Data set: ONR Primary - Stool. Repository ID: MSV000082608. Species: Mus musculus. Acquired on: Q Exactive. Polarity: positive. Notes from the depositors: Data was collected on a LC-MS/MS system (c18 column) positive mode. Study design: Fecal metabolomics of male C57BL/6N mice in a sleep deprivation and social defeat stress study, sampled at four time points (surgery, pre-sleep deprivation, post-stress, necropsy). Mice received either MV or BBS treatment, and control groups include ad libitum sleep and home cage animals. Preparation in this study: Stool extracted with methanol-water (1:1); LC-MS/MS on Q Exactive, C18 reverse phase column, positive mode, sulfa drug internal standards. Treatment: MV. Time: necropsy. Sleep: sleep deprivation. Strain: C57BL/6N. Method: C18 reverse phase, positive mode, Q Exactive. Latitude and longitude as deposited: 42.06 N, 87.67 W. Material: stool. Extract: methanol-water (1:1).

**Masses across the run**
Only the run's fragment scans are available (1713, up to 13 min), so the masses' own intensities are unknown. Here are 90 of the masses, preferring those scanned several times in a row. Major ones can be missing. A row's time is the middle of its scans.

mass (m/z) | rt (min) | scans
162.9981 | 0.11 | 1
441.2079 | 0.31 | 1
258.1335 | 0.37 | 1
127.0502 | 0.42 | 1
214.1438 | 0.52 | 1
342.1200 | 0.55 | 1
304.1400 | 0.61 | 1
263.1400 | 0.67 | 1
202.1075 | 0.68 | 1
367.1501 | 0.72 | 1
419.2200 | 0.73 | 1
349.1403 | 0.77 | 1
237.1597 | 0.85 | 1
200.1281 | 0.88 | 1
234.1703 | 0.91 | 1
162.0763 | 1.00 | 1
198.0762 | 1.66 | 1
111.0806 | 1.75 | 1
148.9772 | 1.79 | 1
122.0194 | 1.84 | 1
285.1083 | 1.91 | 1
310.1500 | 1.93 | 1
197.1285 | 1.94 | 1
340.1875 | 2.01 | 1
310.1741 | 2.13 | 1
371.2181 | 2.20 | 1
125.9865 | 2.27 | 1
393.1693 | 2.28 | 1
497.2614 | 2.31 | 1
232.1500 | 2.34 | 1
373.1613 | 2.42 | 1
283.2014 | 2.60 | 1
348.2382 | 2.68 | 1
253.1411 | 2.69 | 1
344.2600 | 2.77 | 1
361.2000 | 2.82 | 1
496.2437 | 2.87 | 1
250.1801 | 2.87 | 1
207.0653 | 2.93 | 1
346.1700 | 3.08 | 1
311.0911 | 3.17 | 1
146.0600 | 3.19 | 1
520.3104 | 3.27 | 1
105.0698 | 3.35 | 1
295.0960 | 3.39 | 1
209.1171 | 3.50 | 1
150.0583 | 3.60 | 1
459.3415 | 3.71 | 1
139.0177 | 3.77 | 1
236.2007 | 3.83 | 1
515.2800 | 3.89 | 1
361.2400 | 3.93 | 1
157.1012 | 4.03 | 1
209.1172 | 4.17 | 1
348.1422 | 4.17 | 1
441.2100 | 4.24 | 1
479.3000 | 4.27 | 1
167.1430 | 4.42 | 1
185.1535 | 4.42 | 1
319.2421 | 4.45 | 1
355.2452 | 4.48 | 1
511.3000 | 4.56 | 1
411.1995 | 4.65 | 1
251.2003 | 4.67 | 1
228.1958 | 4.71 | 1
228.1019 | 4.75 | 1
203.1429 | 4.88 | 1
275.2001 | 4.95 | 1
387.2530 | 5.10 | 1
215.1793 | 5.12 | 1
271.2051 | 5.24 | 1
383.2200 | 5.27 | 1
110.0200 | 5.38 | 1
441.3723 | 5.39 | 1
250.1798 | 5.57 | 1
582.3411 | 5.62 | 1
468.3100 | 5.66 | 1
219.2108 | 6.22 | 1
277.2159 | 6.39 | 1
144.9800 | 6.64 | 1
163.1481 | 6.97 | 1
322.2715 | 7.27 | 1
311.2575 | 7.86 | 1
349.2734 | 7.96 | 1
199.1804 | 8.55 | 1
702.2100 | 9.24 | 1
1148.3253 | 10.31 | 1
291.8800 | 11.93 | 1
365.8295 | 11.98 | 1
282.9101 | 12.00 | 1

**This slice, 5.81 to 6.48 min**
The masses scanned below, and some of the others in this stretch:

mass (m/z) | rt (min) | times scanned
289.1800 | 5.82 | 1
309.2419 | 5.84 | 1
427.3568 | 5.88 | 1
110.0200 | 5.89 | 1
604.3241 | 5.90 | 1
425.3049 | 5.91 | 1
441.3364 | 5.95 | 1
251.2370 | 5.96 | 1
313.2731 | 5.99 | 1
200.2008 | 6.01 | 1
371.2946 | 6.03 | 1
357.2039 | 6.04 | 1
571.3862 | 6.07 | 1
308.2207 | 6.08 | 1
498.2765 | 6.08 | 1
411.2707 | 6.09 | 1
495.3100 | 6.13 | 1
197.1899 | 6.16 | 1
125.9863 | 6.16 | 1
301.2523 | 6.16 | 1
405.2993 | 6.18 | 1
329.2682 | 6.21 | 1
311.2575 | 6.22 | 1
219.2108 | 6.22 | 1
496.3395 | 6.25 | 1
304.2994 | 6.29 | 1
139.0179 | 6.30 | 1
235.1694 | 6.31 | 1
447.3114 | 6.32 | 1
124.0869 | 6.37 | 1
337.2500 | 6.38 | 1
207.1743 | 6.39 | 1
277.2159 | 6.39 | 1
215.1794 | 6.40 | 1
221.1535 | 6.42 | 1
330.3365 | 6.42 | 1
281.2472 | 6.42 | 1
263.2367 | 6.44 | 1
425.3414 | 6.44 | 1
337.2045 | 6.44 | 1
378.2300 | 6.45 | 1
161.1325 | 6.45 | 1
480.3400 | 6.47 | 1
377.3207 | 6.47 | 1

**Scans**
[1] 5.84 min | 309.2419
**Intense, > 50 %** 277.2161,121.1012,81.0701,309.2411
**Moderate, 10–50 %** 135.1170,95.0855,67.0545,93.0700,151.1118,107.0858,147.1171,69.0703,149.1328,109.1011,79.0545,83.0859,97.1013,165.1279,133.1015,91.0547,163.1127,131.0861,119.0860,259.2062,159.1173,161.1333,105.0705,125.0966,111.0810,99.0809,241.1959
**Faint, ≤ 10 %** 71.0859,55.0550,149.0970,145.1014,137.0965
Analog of FA 18:3;O; mass difference +14.0157, +CH2. Ion C19H33O3+, neutral C19H32O3. Reads as one more CH2 (methylated form or homolog). The scaffold is a hypothesis.
Peaks: 55.0550 C4H7+; 67.0545 C5H7+; 69.0703 C5H9+; 71.0859 C5H11+; 79.0545 C6H7+; 81.0701 C6H9+; 83.0859 C6H11+; 91.0547 C7H7+; 93.0700 C7H9+; 95.0855 C7H11+; 97.1013 C7H13+; 99.0809 C6H11O+; 105.0705 C8H9+; 107.0858 C8H11+; 109.1011 C8H13+; 111.0810 C7H11O+; 119.0860 C9H11+; 121.1012 C9H13+; 125.0966 C8H13O+; 131.0861 C10H11+; 133.1015 C10H13+; 135.1170 C10H15+; 137.0965 C9H13O+; 145.1014 C11H13+; 147.1171 C11H15+; 149.1328 C11H17+; 151.1118 C10H15O+; 159.1173 C12H15+; 161.1333 C12H17+; 163.1127 C11H15O+; 165.1279 C11H17O+; 277.2161 C18H29O2+; 309.2411 precursor

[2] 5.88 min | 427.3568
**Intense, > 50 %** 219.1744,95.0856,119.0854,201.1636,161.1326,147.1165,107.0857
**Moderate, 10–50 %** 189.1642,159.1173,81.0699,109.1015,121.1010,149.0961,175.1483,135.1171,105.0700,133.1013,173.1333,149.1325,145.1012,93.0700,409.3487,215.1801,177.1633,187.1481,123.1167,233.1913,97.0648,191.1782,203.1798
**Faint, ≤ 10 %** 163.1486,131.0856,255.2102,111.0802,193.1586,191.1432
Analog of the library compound (CC(=CCCC(C)C1CCC2(C)C3=CCC4C(C)(C)C(=O)CCC4(C)C3CCC12C)C(=O)O); mass difference -27.9949, -CO. Ion C29H47O2+, neutral C29H46O2. The formula is firmer than the structure.
Peaks: 81.0699 C6H9+; 93.0700 C7H9+; 95.0856 C7H11+; 105.0700 C8H9+; 107.0857 C8H11+; 109.1015 C8H13+; 111.0802 C7H11O+; 119.0854 C9H11+; 121.1010 C9H13+; 123.1167 C9H15+; 131.0856 C10H11+; 133.1013 C10H13+; 135.1171 C10H15+; 145.1012 C11H13+; 147.1165 C11H15+; 149.0961 C10H13O+; 149.1325 C11H17+; 159.1173 C12H15+; 161.1326 C12H17+; 163.1486 C12H19+; 173.1333 C13H17+; 175.1483 C13H19+; 177.1633 C13H21+; 187.1481 C14H19+; 189.1642 C14H21+; 193.1586 C13H21O+; 201.1636 C15H21+; 203.1798 C15H23+; 215.1801 C16H23+; 219.1744 C15H23O+

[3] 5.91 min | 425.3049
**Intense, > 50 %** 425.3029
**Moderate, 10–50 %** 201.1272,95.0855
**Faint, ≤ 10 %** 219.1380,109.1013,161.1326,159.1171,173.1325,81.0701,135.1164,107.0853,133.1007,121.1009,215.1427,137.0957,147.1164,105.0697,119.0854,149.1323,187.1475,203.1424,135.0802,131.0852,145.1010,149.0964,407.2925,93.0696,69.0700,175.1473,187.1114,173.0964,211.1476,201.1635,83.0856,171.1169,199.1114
Ion formula C28H41O3+; adduct and structure open.
Peaks: 69.0700 C5H9+; 81.0701 C6H9+; 83.0856 C6H11+; 93.0696 C7H9+; 95.0855 C7H11+; 105.0697 C8H9+; 107.0853 C8H11+; 109.1013 C8H13+; 119.0854 C9H11+; 121.1009 C9H13+; 131.0852 C10H11+; 133.1007 C10H13+; 135.0802 C9H11O+; 135.1164 C10H15+; 137.0957 C9H13O+; 145.1010 C11H13+; 147.1164 C11H15+; 149.0964 C10H13O+; 149.1323 C11H17+; 159.1171 C12H15+; 161.1326 C12H17+; 171.1169 C13H15+; 173.0964 C12H13O+; 173.1325 C13H17+; 175.1473 C13H19+; 187.1114 C13H15O+; 187.1475 C14H19+; 199.1114 C14H15O+; 201.1272 C14H17O+; 201.1635 C15H21+; 203.1424 C14H19O+; 211.1476 C16H19+; 215.1427 C15H19O+; 219.1380 C14H19O2+; 425.3029 precursor

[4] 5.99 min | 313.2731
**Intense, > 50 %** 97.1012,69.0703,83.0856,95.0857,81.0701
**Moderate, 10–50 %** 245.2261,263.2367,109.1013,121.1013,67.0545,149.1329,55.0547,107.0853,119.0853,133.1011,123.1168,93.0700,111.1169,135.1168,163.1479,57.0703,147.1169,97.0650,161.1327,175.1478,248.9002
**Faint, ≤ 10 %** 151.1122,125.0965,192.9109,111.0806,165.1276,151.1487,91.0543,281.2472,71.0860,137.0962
Ion formula C19H37O3+; adduct and structure open. Likely class: Fatty Acyls.
Peaks: 55.0547 C4H7+; 57.0703 C4H9+; 67.0545 C5H7+; 69.0703 C5H9+; 71.0860 C5H11+; 81.0701 C6H9+; 83.0856 C6H11+; 91.0543 C7H7+; 93.0700 C7H9+; 95.0857 C7H11+; 97.0650 C6H9O+; 97.1012 C7H13+; 107.0853 C8H11+; 109.1013 C8H13+; 111.0806 C7H11O+; 111.1169 C8H15+; 119.0853 C9H11+; 121.1013 C9H13+; 123.1168 C9H15+; 125.0965 C8H13O+; 133.1011 C10H13+; 135.1168 C10H15+; 137.0962 C9H13O+; 147.1169 C11H15+; 149.1329 C11H17+; 151.1122 C10H15O+; 151.1487 C11H19+; 161.1327 C12H17+; 163.1479 C12H19+; 165.1276 C11H17O+; 245.2261 C18H29+; 263.2367 C18H31O+; 281.2472 C18H33O2+

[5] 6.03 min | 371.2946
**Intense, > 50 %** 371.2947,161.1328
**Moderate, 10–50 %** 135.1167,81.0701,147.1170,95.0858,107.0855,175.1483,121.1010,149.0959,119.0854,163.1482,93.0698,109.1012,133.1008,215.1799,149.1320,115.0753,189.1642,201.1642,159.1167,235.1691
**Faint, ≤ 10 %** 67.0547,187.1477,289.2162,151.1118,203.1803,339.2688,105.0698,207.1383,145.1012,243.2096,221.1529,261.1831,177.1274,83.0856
Ion formula C25H39O2+; adduct and structure open. Likely class: Steroids and steroid derivatives.
Peaks: 67.0547 C5H7+; 81.0701 C6H9+; 83.0856 C6H11+; 93.0698 C7H9+; 95.0858 C7H11+; 105.0698 C8H9+; 107.0855 C8H11+; 109.1012 C8H13+; 115.0753 C6H11O2+; 119.0854 C9H11+; 121.1010 C9H13+; 133.1008 C10H13+; 135.1167 C10H15+; 145.1012 C11H13+; 147.1170 C11H15+; 149.0959 C10H13O+; 149.1320 C11H17+; 151.1118 C10H15O+; 159.1167 C12H15+; 161.1328 C12H17+; 163.1482 C12H19+; 175.1483 C13H19+; 177.1274 C12H17O+; 187.1477 C14H19+; 189.1642 C14H21+; 201.1642 C15H21+; 203.1803 C15H23+; 207.1383 C13H19O2+; 215.1799 C16H23+; 221.1529 C14H21O2+; 235.1691 C15H23O2+; 289.2162 C19H29O2+; 339.2688 C24H35O+; 371.2947 precursor

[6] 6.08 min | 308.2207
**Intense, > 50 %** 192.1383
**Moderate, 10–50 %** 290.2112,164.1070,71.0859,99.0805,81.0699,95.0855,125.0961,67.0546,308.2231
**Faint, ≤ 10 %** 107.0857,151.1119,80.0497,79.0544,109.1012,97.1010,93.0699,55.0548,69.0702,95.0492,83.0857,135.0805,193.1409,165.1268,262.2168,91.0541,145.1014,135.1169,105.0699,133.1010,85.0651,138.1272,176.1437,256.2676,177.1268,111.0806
Ion formula C18H30NO3+; adduct and structure open.
Peaks: 67.0546 C5H7+; 71.0859 C5H11+; 79.0544 C6H7+; 80.0497 C5H6N+; 81.0699 C6H9+; 95.0855 C7H11+; 97.1010 C7H13+; 99.0805 C6H11O+; 107.0857 C8H11+; 109.1012 C8H13+; 125.0961 C8H13O+; 151.1119 C10H15O+; 164.1070 C10H14NO+; 192.1383 C12H18NO+; 290.2112 C18H28NO2+; 308.2231 precursor

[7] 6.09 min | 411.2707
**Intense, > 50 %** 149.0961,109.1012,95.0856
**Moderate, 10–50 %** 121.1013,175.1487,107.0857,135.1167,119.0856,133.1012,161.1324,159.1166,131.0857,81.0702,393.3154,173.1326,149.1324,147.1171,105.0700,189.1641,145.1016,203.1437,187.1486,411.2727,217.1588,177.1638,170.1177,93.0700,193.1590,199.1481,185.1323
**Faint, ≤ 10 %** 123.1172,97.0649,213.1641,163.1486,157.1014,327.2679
Fragments with one fitting formula: 173.1326 C13H17+, 170.1177 C9H16NO2+, 163.1486 C12H19+, 161.1324 C12H17+, 159.1166 C12H15+, 157.1014 C12H13+, 149.1324 C11H17+, 149.0961 C10H13O+, 147.1171 C11H15+, 145.1016 C11H13+, 135.1167 C10H15+, 133.1012 C10H13+, 131.0857 C10H11+, 123.1172 C9H15+, 121.1013 C9H13+, 119.0856 C9H11+, 109.1012 C8H13+, 107.0857 C8H11+, 105.0700 C8H9+, 97.0649 C6H9O+, 95.0856 C7H11+, 93.0700 C7H9+, 81.0702 C6H9+.

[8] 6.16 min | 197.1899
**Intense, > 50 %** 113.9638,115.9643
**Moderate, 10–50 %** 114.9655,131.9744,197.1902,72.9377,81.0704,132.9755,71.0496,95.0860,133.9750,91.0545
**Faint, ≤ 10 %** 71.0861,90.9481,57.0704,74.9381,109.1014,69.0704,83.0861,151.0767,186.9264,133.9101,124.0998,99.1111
Ion formula C13H25O+; adduct and structure open. This scan alone may not settle the call. Some main peaks are unassigned, so the spectrum may be mixed.

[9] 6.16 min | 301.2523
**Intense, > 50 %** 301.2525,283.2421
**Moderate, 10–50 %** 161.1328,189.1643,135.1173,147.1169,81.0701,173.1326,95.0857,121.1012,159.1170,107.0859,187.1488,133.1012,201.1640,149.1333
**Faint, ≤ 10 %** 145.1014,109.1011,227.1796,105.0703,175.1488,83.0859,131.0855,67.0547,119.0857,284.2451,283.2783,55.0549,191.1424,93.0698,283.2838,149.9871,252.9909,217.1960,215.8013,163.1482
Ion formula C21H33O+; adduct and structure open. Likely class: Steroids and steroid derivatives.
Peaks: 55.0549 C4H7+; 67.0547 C5H7+; 81.0701 C6H9+; 83.0859 C6H11+; 93.0698 C7H9+; 95.0857 C7H11+; 105.0703 C8H9+; 107.0859 C8H11+; 109.1011 C8H13+; 119.0857 C9H11+; 121.1012 C9H13+; 131.0855 C10H11+; 133.1012 C10H13+; 135.1173 C10H15+; 145.1014 C11H13+; 147.1169 C11H15+; 149.1333 C11H17+; 159.1170 C12H15+; 161.1328 C12H17+; 163.1482 C12H19+; 173.1326 C13H17+; 175.1488 C13H19+; 187.1488 C14H19+; 189.1643 C14H21+; 191.1424 C13H19O+; 201.1640 C15H21+; 217.1960 C16H25+; 227.1796 C17H23+; 283.2421 C21H31+; 301.2525 precursor

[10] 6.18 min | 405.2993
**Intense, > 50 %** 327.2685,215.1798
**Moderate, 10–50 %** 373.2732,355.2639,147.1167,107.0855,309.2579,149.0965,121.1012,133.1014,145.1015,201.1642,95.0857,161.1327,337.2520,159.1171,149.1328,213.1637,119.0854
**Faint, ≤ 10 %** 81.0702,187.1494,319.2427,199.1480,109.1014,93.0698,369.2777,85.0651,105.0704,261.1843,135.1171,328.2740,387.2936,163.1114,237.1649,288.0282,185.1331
Ion C25H41O4+, likely [M+H]+ of C25H40O4; structure open. Likely class: Steroids and steroid derivatives.
Ranked candidates for C25H40O4 [M+H]+: 0.08 COC(=O)CCC(C)C1CCC2C3CCC4CCCCC4(C)C3C(O)C(=O)C12C; 0.05 COC1CCC2(C)C(CCC3C2CC(=O)C2(C)C(C(C)CCC(=O)O)CCC32)C1; 0.03 methyl (3alpha)-3-hydroxy-12-oxocholan-24-oate, COC(=O)CCC(C)C1CCC2C3CCC4CC(O)CCC4(C)C3CC(=O)C12C; 0.84 not listed
Peaks: 81.0702 C6H9+; 85.0651 C5H9O+; 93.0698 C7H9+; 95.0857 C7H11+; 105.0704 C8H9+; 107.0855 C8H11+; 109.1014 C8H13+; 119.0854 C9H11+; 121.1012 C9H13+; 133.1014 C10H13+; 135.1171 C10H15+; 145.1015 C11H13+; 147.1167 C11H15+; 149.0965 C10H13O+; 149.1328 C11H17+; 159.1171 C12H15+; 161.1327 C12H17+; 163.1114 C11H15O+; 185.1331 C14H17+; 199.1480 C15H19+; 201.1642 C15H21+; 213.1637 C16H21+; 215.1798 C16H23+; 261.1843 C17H25O2+; 309.2579 C23H33+; 319.2427 C24H31+; 327.2685 C23H35O+; 337.2520 C24H33O+; 355.2639 C24H35O2+; 369.2777 C25H37O2+; 373.2732 C24H37O3+

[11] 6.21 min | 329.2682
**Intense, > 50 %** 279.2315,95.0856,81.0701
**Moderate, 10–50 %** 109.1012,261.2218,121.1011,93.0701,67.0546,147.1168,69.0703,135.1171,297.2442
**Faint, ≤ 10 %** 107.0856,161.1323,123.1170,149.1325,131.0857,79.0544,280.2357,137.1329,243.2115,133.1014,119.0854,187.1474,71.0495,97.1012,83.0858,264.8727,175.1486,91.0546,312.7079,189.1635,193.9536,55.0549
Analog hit: 8-hydroxy-8-(3-octyloxiran-2-yl)octanoic acid | CCCCCCCCC1OC1C(O)CCCCCCC(=O)O | [M+H]+ | delta +14.0157 | +CH2. Likely C19H36O4, observed as [M+H]+. The link is tentative.
Peaks: 79.0544 C6H7+; 81.0701 C6H9+; 83.0858 C6H11+; 91.0546 C7H7+; 93.0701 C7H9+; 95.0856 C7H11+; 97.1012 C7H13+; 107.0856 C8H11+; 109.1012 C8H13+; 119.0854 C9H11+; 121.1011 C9H13+; 123.1170 C9H15+; 131.0857 C10H11+; 133.1014 C10H13+; 135.1171 C10H15+; 137.1329 C10H17+; 147.1168 C11H15+; 149.1325 C11H17+; 161.1323 C12H17+; 175.1486 C13H19+; 243.2115 C18H27+; 261.2218 C18H29O+; 279.2315 C18H31O2+

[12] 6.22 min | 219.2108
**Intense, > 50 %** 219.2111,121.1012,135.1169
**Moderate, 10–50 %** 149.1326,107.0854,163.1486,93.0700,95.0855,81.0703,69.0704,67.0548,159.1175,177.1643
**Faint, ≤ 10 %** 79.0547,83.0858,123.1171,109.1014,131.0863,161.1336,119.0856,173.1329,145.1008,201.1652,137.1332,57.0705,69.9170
Ion formula C16H27+; adduct and structure open.
Peaks: 57.0705 C4H9+; 67.0548 C5H7+; 69.0704 C5H9+; 79.0547 C6H7+; 81.0703 C6H9+; 83.0858 C6H11+; 93.0700 C7H9+; 95.0855 C7H11+; 107.0854 C8H11+; 109.1014 C8H13+; 119.0856 C9H11+; 121.1012 C9H13+; 123.1171 C9H15+; 135.1169 C10H15+; 137.1332 C10H17+; 149.1326 C11H17+; 163.1486 C12H19+; 177.1643 C13H21+; 219.2111 precursor

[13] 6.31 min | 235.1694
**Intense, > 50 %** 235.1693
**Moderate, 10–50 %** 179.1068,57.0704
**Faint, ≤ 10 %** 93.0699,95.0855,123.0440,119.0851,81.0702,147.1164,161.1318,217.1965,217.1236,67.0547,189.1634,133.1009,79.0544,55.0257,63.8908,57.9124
Ion formula C15H23O2+; adduct and structure open.
Peaks: 57.0704 C4H9+; 81.0702 C6H9+; 93.0699 C7H9+; 95.0855 C7H11+; 119.0851 C9H11+; 123.0440 C7H7O2+; 179.1068 C11H15O2+; 235.1693 precursor

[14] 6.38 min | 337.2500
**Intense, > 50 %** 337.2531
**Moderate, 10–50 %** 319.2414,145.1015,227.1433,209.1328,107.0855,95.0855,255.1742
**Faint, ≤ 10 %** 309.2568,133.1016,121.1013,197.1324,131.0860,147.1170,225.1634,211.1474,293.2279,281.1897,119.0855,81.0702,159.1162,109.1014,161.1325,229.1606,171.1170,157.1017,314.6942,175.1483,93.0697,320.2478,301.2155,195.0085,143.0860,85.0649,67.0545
Fragments with one fitting formula: 171.1170 C13H15+, 161.1325 C12H17+, 159.1162 C12H15+, 157.1017 C12H13+, 147.1170 C11H15+, 145.1015 C11H13+, 143.0860 C11H11+, 133.1016 C10H13+, 131.0860 C10H11+, 121.1013 C9H13+, 119.0855 C9H11+, 109.1014 C8H13+, 107.0855 C8H11+, 95.0855 C7H11+, 93.0697 C7H9+, 85.0649 C5H9O+, 81.0702 C6H9+, 67.0545 C5H7+.

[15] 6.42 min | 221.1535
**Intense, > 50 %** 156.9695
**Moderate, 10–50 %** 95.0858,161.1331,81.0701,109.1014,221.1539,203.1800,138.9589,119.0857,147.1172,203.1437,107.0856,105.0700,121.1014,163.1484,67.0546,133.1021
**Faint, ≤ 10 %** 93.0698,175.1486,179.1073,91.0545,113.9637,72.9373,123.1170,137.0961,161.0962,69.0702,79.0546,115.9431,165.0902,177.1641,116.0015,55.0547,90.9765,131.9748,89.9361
Ion formula C14H21O2+; adduct and structure open.
Peaks: 55.0547 C4H7+; 67.0546 C5H7+; 69.0702 C5H9+; 79.0546 C6H7+; 81.0701 C6H9+; 91.0545 C7H7+; 93.0698 C7H9+; 95.0858 C7H11+; 105.0700 C8H9+; 107.0856 C8H11+; 109.1014 C8H13+; 119.0857 C9H11+; 121.1014 C9H13+; 123.1170 C9H15+; 133.1021 C10H13+; 137.0961 C9H13O+; 147.1172 C11H15+; 161.0962 C11H13O+; 161.1331 C12H17+; 163.1484 C12H19+; 165.0902 C10H13O2+; 175.1486 C13H19+; 177.1641 C13H21+; 179.1073 C11H15O2+; 203.1437 C14H19O+; 221.1539 precursor

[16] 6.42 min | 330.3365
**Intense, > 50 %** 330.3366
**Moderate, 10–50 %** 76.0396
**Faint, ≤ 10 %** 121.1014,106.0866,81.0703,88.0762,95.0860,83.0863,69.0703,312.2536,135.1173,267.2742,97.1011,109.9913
Ion formula C20H44NO2+; adduct and structure open.
Peaks: 69.0703 C5H9+; 81.0703 C6H9+; 83.0863 C6H11+; 95.0860 C7H11+; 97.1011 C7H13+; 121.1014 C9H13+; 135.1173 C10H15+; 330.3366 precursor

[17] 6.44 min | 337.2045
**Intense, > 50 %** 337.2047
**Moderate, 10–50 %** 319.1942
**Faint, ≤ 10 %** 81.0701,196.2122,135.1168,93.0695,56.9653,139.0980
Precursor loses H2O to 319.1942. Fragments with one fitting formula: 135.1168 C10H15+, 93.0695 C7H9+, 81.0701 C6H9+. Candidate ion formulas, none certain: C17H29N4OS+, score 0.45.

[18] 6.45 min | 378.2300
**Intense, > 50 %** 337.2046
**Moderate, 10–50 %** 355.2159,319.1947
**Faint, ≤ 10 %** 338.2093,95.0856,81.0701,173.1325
Candidate ion formulas, none certain: C21H33ClN3O+, score 0.27.

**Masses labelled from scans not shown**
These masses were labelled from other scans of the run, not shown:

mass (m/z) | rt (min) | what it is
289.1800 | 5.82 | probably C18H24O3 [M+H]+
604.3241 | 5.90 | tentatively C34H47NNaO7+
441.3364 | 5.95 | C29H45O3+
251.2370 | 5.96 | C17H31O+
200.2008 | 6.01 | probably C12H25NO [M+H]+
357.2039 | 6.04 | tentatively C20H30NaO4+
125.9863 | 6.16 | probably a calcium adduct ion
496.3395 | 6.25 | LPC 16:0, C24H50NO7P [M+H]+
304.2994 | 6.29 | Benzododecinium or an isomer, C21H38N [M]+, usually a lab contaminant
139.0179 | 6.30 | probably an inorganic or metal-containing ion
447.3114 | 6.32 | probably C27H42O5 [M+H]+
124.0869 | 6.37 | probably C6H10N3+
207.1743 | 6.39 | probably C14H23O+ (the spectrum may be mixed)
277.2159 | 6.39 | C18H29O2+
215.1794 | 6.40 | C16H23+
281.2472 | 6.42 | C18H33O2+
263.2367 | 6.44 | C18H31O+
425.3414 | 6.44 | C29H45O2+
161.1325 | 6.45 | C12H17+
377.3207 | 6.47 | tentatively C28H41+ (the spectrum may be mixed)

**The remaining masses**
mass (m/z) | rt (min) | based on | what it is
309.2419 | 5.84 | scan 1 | C19H33O3+
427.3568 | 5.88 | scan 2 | C29H47O2+
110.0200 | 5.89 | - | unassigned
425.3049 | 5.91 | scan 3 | C28H41O3+
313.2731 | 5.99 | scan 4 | C19H37O3+
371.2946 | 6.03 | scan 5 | C25H39O2+
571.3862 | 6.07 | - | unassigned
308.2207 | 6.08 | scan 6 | C18H30NO3+
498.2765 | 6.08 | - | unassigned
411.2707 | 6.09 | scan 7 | unassigned
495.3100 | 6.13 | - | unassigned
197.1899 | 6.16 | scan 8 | probably C13H25O+ (the spectrum may be mixed)
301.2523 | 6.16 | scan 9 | C21H33O+
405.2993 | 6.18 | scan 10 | probably C25H40O4 [M+H]+
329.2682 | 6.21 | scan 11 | probably C19H36O4 [M+H]+
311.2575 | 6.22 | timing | probably [M+H-H2O]+ of the molecule that gives 329.2682 (C19H36O4)
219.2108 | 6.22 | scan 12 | C16H27+
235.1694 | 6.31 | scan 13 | C15H23O2+
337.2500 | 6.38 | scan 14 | unassigned
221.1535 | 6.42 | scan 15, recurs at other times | C14H21O2+ (perhaps background, or a peak's tail)
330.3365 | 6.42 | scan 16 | C20H44NO2+
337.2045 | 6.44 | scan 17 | unassigned
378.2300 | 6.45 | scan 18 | unassigned
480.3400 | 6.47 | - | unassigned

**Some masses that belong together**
- At 6.21 min, 2 masses probably come from one molecule, C19H36O4: 329.2682 [M+H]+ and 311.2575 [M+H-H2O]+.